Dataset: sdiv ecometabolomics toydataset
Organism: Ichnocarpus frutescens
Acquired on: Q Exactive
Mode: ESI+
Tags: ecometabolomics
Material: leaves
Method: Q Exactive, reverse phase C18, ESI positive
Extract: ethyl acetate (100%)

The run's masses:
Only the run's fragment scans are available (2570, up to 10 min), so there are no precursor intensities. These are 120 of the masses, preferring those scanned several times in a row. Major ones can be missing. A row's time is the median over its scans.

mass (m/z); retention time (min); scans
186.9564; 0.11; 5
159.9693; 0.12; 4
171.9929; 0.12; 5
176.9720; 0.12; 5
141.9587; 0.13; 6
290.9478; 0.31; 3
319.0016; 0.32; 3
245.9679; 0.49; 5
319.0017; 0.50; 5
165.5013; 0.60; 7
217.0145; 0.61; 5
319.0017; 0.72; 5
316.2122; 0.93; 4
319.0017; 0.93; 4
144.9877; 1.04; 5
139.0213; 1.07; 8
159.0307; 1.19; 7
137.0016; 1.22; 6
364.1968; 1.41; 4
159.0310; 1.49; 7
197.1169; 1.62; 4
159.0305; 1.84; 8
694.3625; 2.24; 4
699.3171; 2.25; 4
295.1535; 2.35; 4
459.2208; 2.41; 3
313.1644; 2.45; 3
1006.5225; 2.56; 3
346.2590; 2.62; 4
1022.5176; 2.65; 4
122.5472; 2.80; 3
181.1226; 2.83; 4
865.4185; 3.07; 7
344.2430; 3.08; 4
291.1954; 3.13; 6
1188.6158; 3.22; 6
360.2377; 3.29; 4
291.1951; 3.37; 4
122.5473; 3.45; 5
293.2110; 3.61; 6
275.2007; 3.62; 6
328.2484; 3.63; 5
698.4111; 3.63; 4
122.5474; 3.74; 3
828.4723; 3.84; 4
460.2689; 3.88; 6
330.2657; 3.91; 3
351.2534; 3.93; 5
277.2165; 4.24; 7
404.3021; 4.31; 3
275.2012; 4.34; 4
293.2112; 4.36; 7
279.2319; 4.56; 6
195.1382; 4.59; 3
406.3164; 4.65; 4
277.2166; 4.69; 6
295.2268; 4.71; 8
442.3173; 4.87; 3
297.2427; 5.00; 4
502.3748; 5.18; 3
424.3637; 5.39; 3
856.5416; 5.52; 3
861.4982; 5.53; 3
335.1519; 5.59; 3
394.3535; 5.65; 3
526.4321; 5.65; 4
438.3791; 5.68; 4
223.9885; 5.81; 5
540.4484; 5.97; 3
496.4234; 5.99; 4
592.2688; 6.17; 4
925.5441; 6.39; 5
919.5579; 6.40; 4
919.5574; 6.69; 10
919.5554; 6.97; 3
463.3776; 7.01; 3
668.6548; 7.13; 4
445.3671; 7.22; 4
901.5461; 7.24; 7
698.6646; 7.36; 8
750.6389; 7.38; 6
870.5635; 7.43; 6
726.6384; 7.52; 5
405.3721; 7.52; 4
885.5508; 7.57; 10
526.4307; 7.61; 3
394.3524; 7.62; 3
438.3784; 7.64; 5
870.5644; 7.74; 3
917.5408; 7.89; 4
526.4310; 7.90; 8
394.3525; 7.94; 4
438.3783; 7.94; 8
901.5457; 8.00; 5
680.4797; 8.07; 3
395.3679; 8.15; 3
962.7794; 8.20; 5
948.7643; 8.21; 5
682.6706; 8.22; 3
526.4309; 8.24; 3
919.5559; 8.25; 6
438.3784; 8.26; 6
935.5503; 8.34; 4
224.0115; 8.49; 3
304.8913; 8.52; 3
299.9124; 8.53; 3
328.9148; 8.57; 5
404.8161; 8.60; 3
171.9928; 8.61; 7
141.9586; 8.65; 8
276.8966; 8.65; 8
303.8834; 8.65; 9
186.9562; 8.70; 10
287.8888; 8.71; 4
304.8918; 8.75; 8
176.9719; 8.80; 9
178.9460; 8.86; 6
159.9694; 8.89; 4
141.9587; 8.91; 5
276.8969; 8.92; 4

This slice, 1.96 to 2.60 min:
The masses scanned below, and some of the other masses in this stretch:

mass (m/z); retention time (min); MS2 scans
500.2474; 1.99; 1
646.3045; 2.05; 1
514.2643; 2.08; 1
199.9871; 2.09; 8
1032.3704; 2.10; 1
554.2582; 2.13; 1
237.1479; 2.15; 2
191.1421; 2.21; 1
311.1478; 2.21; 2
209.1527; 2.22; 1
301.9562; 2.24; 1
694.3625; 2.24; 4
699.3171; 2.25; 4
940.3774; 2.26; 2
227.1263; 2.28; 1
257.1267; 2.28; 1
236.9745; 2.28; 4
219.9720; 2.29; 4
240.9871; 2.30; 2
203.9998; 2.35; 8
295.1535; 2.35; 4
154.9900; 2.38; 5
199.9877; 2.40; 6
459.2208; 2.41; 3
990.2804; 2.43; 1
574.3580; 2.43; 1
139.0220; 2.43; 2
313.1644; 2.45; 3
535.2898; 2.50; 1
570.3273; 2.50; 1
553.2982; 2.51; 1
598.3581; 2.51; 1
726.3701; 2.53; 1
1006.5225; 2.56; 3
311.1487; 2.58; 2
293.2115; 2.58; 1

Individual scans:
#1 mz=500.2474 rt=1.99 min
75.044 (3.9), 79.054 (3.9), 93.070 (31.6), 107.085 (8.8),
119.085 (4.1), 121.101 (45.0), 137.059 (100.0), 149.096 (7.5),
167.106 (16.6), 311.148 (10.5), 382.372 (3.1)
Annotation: C24H38NO10+; most likely C24H34O10 as [M+NH4]+. No structure assigned.
Peak assignments: 311.148 C16H23O6+ loss of C8H15NO4; 167.106 C10H15O2+; 149.096 C10H13O+; 137.059 C8H9O2+; 121.101 C9H13+; 119.085 C9H11+; 107.085 C8H11+; 93.070 C7H9+

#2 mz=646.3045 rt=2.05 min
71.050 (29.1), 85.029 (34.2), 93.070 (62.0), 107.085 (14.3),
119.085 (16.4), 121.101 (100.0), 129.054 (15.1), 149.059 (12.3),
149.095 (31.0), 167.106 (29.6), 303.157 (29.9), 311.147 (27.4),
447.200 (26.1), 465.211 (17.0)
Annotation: Tentative composition C30H48NO14+.
Peak assignments: 465.211 C24H33O9+ loss of C6H15NO5; 149.095 C10H13O+; 121.101 C9H13+; 119.085 C9H11+; 107.085 C8H11+; 93.070 C7H9+; 85.029 C4H5O2+; 71.050 C4H7O+

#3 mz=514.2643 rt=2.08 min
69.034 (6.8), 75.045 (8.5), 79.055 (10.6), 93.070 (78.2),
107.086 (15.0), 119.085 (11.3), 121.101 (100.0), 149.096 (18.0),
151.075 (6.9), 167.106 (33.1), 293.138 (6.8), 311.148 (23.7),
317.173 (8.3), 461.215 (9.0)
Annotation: C25H40NO10+; most likely C25H36O10 as [M+NH4]+. No structure assigned.
Peak assignments: 311.148 C16H23O6+; 293.138 C16H21O5+; 167.106 C10H15O2+; 151.075 C9H11O2+; 149.096 C10H13O+; 121.101 C9H13+; 119.085 C9H11+; 107.086 C8H11+; 93.070 C7H9+; 79.055 C6H7+; 75.045 C3H7O2+; 69.034 C4H5O+

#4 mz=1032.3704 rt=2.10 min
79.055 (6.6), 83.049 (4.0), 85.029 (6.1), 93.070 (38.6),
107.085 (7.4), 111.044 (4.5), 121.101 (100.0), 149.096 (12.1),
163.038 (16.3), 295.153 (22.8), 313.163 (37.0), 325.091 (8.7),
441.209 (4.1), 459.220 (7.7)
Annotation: By mass alone: 121.101 C9H13+, 107.085 C8H11+, 93.070 C7H9+, 85.029 C4H5O2+, 79.055 C6H7+. No confident formula. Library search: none.

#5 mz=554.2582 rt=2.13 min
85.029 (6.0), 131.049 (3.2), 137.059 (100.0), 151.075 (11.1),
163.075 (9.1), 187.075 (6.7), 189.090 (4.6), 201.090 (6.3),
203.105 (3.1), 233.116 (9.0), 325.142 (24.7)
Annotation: C27H40NO11+; most likely C27H36O11 as [M+NH4]+. No structure assigned.
Peak assignments: 233.116 C14H17O3+; 201.090 C13H13O2+; 187.075 C12H11O2+; 163.075 C10H11O2+; 151.075 C9H11O2+; 137.059 C8H9O2+; 85.029 C4H5O2+

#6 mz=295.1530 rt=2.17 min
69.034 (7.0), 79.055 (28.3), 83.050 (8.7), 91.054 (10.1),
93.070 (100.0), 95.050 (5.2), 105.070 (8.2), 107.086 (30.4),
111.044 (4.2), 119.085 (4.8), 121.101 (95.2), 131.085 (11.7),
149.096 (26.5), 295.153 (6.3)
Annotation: Ion formula C16H23O5+; adduct and structure open.
Peak assignments: 295.153 C16H23O5+ (precursor); 149.096 C10H13O+ loss of C6H10O4; 131.085 C10H11+ loss of C6H12O5; 121.101 C9H13+ loss of C7H10O5; 119.085 C9H11+ loss of C7H12O5; 111.044 C6H7O2+ loss of C10H16O3; 107.086 C8H11+ loss of C8H12O5; 105.070 C8H9+ loss of C8H14O5; 95.050 C6H7O+; 93.070 C7H9+; 91.054 C7H7+; 83.050 C5H7O+; 79.055 C6H7+; 69.034 C4H5O+

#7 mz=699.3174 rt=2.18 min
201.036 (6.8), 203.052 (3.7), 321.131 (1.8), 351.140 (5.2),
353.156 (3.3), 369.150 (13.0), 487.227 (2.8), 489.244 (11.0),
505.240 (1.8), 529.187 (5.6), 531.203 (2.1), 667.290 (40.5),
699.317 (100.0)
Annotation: Neutral losses: CH4O to 667.290. Candidate ion formulas, none certain: C29H51N2O17+ 0.26. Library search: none.

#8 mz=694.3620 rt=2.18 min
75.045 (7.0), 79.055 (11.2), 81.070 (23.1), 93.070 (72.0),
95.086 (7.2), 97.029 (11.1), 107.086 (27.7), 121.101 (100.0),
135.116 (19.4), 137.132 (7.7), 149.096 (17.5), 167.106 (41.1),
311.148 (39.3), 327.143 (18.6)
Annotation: By mass alone: 137.132 C10H17+, 121.101 C9H13+, 107.086 C8H11+, 95.086 C7H11+, 93.070 C7H9+, 81.070 C6H9+, 79.055 C6H7+, 75.045 C3H7O2+. Candidate ion formulas, none certain: C32H56NO15+ 0.20. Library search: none.

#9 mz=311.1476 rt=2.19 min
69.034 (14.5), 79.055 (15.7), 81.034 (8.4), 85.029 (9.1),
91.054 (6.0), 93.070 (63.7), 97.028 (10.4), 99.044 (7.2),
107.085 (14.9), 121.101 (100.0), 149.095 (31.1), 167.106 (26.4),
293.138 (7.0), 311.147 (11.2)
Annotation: Ion formula C16H23O6+; adduct and structure open.
Peak assignments: 311.147 C16H23O6+ (precursor); 293.138 C16H21O5+ loss of H2O; 149.095 C10H13O+ loss of C6H10O5; 121.101 C9H13+ loss of C7H10O6; 107.085 C8H11+; 99.044 C5H7O2+; 97.028 C5H5O2+; 93.070 C7H9+; 91.054 C7H7+; 85.029 C4H5O2+; 81.034 C5H5O+; 79.055 C6H7+; 69.034 C4H5O+

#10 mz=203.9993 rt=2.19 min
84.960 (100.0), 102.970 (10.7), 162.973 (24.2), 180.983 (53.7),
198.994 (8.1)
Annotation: Reads as inorganic or metal-containing ion.

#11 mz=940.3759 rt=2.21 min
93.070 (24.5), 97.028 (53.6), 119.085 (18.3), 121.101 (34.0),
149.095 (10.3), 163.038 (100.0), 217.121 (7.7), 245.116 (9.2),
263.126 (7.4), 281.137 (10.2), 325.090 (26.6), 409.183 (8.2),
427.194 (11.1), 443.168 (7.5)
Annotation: By mass alone: 121.101 C9H13+, 119.085 C9H11+, 93.070 C7H9+. No confident formula. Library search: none.

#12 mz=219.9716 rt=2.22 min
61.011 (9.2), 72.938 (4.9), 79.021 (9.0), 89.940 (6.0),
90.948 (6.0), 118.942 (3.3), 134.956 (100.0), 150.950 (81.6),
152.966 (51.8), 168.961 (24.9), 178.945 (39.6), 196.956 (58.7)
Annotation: Reads as inorganic or metal-containing ion.

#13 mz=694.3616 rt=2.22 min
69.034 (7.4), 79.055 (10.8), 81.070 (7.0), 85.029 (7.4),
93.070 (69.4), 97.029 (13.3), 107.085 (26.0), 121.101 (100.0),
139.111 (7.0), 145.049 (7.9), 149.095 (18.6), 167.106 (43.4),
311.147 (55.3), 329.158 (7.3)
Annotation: By mass alone: 121.101 C9H13+, 107.085 C8H11+, 93.070 C7H9+, 85.029 C4H5O2+, 81.070 C6H9+, 79.055 C6H7+. No confident formula. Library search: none.

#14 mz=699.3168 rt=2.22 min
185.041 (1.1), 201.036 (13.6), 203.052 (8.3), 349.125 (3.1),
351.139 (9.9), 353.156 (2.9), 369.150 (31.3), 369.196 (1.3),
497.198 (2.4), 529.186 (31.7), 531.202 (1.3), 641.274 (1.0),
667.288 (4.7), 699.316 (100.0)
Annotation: Tentative composition C40H44N4NaO6+. This ion alone may not settle the call.
Peak assignments: 699.316 C40H44N4NaO6+ (precursor); 667.288 C39H40N4NaO5+ loss of CH4O; 369.150 C25H21O3+; 353.156 C25H21O2+; 351.139 C25H19O2+; 349.125 C25H17O2+

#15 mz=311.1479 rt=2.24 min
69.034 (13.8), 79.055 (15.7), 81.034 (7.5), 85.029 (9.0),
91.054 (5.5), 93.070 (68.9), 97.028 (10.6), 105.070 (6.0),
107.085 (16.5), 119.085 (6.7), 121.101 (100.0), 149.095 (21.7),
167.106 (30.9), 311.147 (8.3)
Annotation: Ion formula C16H23O6+; adduct and structure open.
Peak assignments: 311.147 C16H23O6+ (precursor); 121.101 C9H13+ loss of C7H10O6; 119.085 C9H11+ loss of C7H12O6; 107.085 C8H11+; 105.070 C8H9+; 97.028 C5H5O2+; 93.070 C7H9+; 91.054 C7H7+; 85.029 C4H5O2+; 81.034 C5H5O+; 79.055 C6H7+; 69.034 C4H5O+

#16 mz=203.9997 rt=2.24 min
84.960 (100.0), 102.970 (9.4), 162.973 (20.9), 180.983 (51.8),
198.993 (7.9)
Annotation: Reads as inorganic or metal-containing ion.

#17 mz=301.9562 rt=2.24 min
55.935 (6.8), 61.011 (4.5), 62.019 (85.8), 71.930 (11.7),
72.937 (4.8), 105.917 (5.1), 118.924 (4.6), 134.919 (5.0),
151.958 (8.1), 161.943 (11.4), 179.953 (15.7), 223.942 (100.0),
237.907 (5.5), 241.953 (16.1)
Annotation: Reads as inorganic or metal-containing ion.

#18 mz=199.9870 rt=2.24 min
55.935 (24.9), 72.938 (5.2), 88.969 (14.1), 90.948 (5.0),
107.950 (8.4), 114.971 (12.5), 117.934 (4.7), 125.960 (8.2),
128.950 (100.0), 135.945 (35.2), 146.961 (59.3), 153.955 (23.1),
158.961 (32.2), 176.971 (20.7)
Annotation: Reads as inorganic or metal-containing ion.

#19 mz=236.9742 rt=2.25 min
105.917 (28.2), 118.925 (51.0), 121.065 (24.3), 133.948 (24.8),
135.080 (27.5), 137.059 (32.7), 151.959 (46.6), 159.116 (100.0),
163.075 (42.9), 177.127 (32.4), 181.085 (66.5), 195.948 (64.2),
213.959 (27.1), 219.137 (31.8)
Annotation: Reads as iron adduct ion (FeC5H11NO4S+).

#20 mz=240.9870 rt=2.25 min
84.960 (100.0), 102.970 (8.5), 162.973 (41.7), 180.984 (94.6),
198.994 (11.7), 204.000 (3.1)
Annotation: Reads as inorganic or metal-containing ion.

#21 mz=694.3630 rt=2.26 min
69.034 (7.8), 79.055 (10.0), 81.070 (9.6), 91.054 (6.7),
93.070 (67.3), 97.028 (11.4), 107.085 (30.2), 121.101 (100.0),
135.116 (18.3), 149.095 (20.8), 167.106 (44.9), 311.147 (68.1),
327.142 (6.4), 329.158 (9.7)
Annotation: By mass alone: 107.085 C8H11+, 93.070 C7H9+, 91.054 C7H7+, 81.070 C6H9+, 79.055 C6H7+. No confident formula. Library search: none.

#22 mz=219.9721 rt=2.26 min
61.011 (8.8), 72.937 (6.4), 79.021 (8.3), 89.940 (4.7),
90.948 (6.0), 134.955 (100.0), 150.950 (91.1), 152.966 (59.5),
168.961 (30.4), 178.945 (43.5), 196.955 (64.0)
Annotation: Reads as inorganic or metal-containing ion.

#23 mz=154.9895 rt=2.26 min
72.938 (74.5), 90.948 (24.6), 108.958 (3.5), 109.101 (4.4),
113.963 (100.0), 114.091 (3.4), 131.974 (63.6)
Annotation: Reads as inorganic or metal-containing ion.

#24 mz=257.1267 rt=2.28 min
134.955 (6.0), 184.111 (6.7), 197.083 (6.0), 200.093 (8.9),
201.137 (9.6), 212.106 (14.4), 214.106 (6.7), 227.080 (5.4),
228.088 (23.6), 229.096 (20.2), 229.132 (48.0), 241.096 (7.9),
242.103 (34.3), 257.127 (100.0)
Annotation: Neutral losses: CO to 229.132, C2H4 to 229.096, CH3NO to 212.106. Candidate ion formulas, none certain: C8H22N2O5P+ 0.08. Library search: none.

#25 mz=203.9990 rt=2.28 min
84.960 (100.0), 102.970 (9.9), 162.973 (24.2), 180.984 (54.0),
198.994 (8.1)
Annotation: Reads as inorganic or metal-containing ion.

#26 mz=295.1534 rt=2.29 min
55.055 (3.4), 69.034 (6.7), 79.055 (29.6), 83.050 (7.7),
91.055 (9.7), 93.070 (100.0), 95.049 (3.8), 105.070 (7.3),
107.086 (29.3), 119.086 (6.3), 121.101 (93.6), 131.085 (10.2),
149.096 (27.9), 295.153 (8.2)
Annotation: Ion formula C16H23O5+; adduct and structure open.
Peak assignments: 295.153 C16H23O5+ (precursor); 149.096 C10H13O+ loss of C6H10O4; 131.085 C10H11+ loss of C6H12O5; 121.101 C9H13+ loss of C7H10O5; 119.086 C9H11+ loss of C7H12O5; 107.086 C8H11+ loss of C8H12O5; 105.070 C8H9+ loss of C8H14O5; 93.070 C7H9+; 91.055 C7H7+; 83.050 C5H7O+; 79.055 C6H7+; 69.034 C4H5O+

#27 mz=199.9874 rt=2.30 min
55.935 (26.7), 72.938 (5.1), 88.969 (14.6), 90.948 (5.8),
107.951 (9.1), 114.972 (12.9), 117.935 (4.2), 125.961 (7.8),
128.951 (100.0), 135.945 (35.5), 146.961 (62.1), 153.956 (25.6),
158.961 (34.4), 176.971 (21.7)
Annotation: Reads as inorganic or metal-containing ion.

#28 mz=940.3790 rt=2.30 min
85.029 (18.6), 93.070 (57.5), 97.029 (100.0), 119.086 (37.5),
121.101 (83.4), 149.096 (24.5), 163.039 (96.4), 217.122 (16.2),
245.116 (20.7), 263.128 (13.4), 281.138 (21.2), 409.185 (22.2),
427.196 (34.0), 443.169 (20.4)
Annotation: By mass alone: 121.101 C9H13+, 119.086 C9H11+, 93.070 C7H9+, 85.029 C4H5O2+. No confident formula. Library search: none.

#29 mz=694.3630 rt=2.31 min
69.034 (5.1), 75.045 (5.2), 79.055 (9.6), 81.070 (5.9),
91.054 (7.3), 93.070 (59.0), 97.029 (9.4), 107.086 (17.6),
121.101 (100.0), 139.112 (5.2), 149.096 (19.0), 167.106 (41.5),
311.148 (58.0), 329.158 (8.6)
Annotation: By mass alone: 121.101 C9H13+, 107.086 C8H11+, 93.070 C7H9+, 91.054 C7H7+, 81.070 C6H9+, 79.055 C6H7+, 75.045 C3H7O2+, 69.034 C4H5O+. Candidate ion formulas, none certain: C32H56NO15+ 0.28. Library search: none.

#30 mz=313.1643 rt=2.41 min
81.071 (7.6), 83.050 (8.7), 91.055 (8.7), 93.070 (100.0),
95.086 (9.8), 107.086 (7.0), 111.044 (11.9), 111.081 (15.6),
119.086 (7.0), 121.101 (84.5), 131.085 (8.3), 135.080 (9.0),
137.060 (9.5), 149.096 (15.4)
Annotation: Ion formula C16H25O6+; adduct and structure open.
Peak assignments: 149.096 C10H13O+ loss of C6H12O5; 137.060 C8H9O2+ loss of C8H16O4; 135.080 C9H11O+ loss of C7H14O5; 131.085 C10H11+ loss of C6H14O6; 121.101 C9H13+ loss of C7H12O6; 119.086 C9H11+ loss of C7H14O6; 111.081 C7H11O+; 111.044 C6H7O2+; 107.086 C8H11+; 95.086 C7H11+; 93.070 C7H9+; 91.055 C7H7+; 83.050 C5H7O+; 81.071 C6H9+

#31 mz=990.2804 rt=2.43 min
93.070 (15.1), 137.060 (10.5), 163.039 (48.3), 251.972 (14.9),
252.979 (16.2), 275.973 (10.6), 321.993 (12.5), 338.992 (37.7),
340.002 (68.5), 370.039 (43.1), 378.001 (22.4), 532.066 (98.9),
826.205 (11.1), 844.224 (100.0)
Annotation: Neutral losses: C6H10O4 to 844.224. By mass alone: 93.070 C7H9+. No confident formula. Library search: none.

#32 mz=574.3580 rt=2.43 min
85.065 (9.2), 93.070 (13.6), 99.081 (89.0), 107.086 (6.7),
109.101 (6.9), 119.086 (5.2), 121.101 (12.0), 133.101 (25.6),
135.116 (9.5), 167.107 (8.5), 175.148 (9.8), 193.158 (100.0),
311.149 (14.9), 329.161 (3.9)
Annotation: By mass alone: 133.101 C10H13+, 121.101 C9H13+, 119.086 C9H11+, 109.101 C8H13+, 107.086 C8H11+, 93.070 C7H9+, 85.065 C5H9O+. Candidate ion formulas, none certain: C29H52NO10+ 0.36. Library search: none.

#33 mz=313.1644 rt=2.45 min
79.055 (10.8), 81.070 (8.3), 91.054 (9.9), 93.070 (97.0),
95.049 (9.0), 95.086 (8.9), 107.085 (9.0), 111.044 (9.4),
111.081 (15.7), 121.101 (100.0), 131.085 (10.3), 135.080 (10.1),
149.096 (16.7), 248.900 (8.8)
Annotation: Ion formula C16H25O6+; adduct and structure open.
Peak assignments: 149.096 C10H13O+ loss of C6H12O5; 135.080 C9H11O+ loss of C7H14O5; 131.085 C10H11+ loss of C6H14O6; 121.101 C9H13+ loss of C7H12O6; 111.081 C7H11O+; 111.044 C6H7O2+; 107.085 C8H11+; 95.086 C7H11+; 95.049 C6H7O+; 93.070 C7H9+; 91.054 C7H7+; 81.070 C6H9+; 79.055 C6H7+

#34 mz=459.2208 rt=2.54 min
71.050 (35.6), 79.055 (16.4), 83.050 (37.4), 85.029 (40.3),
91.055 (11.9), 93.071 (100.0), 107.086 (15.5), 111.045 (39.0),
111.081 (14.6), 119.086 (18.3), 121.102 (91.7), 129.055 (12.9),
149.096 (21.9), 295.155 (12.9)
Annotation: By mass alone: 121.102 C9H13+, 119.086 C9H11+, 107.086 C8H11+, 93.071 C7H9+, 91.055 C7H7+, 85.029 C4H5O2+, 83.050 C5H7O+, 79.055 C6H7+, 71.050 C4H7O+. Candidate ion formulas, none certain: C26H35O5S+ 0.43; C22H35O10+ 0.26. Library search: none.

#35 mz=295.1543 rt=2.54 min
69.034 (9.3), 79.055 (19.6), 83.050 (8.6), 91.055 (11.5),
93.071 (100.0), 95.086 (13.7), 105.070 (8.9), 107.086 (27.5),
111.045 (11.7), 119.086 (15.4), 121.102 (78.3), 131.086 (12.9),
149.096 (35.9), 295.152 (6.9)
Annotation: Ion formula C16H23O5+; adduct and structure open.
Peak assignments: 295.152 C16H23O5+ (precursor); 149.096 C10H13O+ loss of C6H10O4; 131.086 C10H11+ loss of C6H12O5; 121.102 C9H13+ loss of C7H10O5; 119.086 C9H11+ loss of C7H12O5; 111.045 C6H7O2+ loss of C10H16O3; 107.086 C8H11+ loss of C8H12O5; 105.070 C8H9+ loss of C8H14O5; 95.086 C7H11+; 93.071 C7H9+; 91.055 C7H7+; 83.050 C5H7O+; 79.055 C6H7+; 69.034 C4H5O+

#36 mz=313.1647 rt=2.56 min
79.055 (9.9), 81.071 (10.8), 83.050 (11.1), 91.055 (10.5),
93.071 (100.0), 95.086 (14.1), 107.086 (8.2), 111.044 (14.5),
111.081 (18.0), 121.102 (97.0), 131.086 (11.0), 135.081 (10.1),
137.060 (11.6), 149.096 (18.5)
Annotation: Ion formula C16H25O6+; adduct and structure open.
Peak assignments: 149.096 C10H13O+ loss of C6H12O5; 137.060 C8H9O2+ loss of C8H16O4; 135.081 C9H11O+ loss of C7H14O5; 131.086 C10H11+ loss of C6H14O6; 121.102 C9H13+ loss of C7H12O6; 111.081 C7H11O+; 111.044 C6H7O2+; 107.086 C8H11+; 95.086 C7H11+; 93.071 C7H9+; 91.055 C7H7+; 83.050 C5H7O+; 81.071 C6H9+; 79.055 C6H7+

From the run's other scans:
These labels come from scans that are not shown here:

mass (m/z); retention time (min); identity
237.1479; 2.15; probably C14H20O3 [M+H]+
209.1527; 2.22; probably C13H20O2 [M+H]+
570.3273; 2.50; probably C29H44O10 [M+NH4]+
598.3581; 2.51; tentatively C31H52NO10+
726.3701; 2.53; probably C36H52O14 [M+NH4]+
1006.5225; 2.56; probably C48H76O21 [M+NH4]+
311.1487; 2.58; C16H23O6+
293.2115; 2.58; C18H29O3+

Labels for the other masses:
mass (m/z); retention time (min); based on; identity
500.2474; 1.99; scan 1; probably C24H34O10 [M+NH4]+
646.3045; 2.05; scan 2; tentatively C30H48NO14+
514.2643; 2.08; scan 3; probably C25H36O10 [M+NH4]+
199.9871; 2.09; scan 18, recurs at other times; probably an inorganic or metal-containing ion (perhaps background, or a peak's tail)
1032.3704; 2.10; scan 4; unassigned
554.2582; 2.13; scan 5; probably C27H36O11 [M+NH4]+
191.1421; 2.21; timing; probably [M+H-H2O]+ of the molecule that gives 209.1527 (C13H20O2)
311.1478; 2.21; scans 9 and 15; C16H23O6+
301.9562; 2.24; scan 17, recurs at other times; probably an inorganic or metal-containing ion (perhaps background, or a peak's tail)
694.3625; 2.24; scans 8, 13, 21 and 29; unassigned
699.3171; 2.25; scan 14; tentatively C40H44N4NaO6+
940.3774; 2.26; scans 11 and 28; unassigned
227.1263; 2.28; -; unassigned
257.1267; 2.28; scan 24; unassigned
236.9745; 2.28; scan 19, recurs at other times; probably an iron adduct ion (perhaps background, or a peak's tail)
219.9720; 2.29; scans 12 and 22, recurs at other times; probably an inorganic or metal-containing ion (perhaps background, or a peak's tail)
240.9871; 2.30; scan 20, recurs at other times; probably an inorganic or metal-containing ion (perhaps background, or a peak's tail)
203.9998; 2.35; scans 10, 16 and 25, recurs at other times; probably an inorganic or metal-containing ion (perhaps background, or a peak's tail)
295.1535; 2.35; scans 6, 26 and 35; C16H23O5+
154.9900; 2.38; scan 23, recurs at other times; probably an inorganic or metal-containing ion (perhaps background, or a peak's tail)
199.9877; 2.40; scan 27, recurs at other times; probably an inorganic or metal-containing ion (perhaps background, or a peak's tail)
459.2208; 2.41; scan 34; unassigned
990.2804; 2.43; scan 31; unassigned
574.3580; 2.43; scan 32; unassigned
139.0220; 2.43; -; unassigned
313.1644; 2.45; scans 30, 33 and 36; C16H25O6+
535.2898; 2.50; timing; probably [M+H-H2O]+ of the molecule that gives 570.3273 (C29H44O10)
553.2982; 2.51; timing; probably [M+H]+ of the molecule that gives 570.3273 (C29H44O10)

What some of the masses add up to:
- At 2.22 min, 2 masses probably come from one molecule, C13H20O2: 209.1527 [M+H]+ and 191.1421 [M+H-H2O]+.
- At 2.50 min, 3 masses probably come from one molecule, C29H44O10: 570.3273 [M+NH4]+, 553.2982 [M+H]+ and 535.2898 [M+H-H2O]+.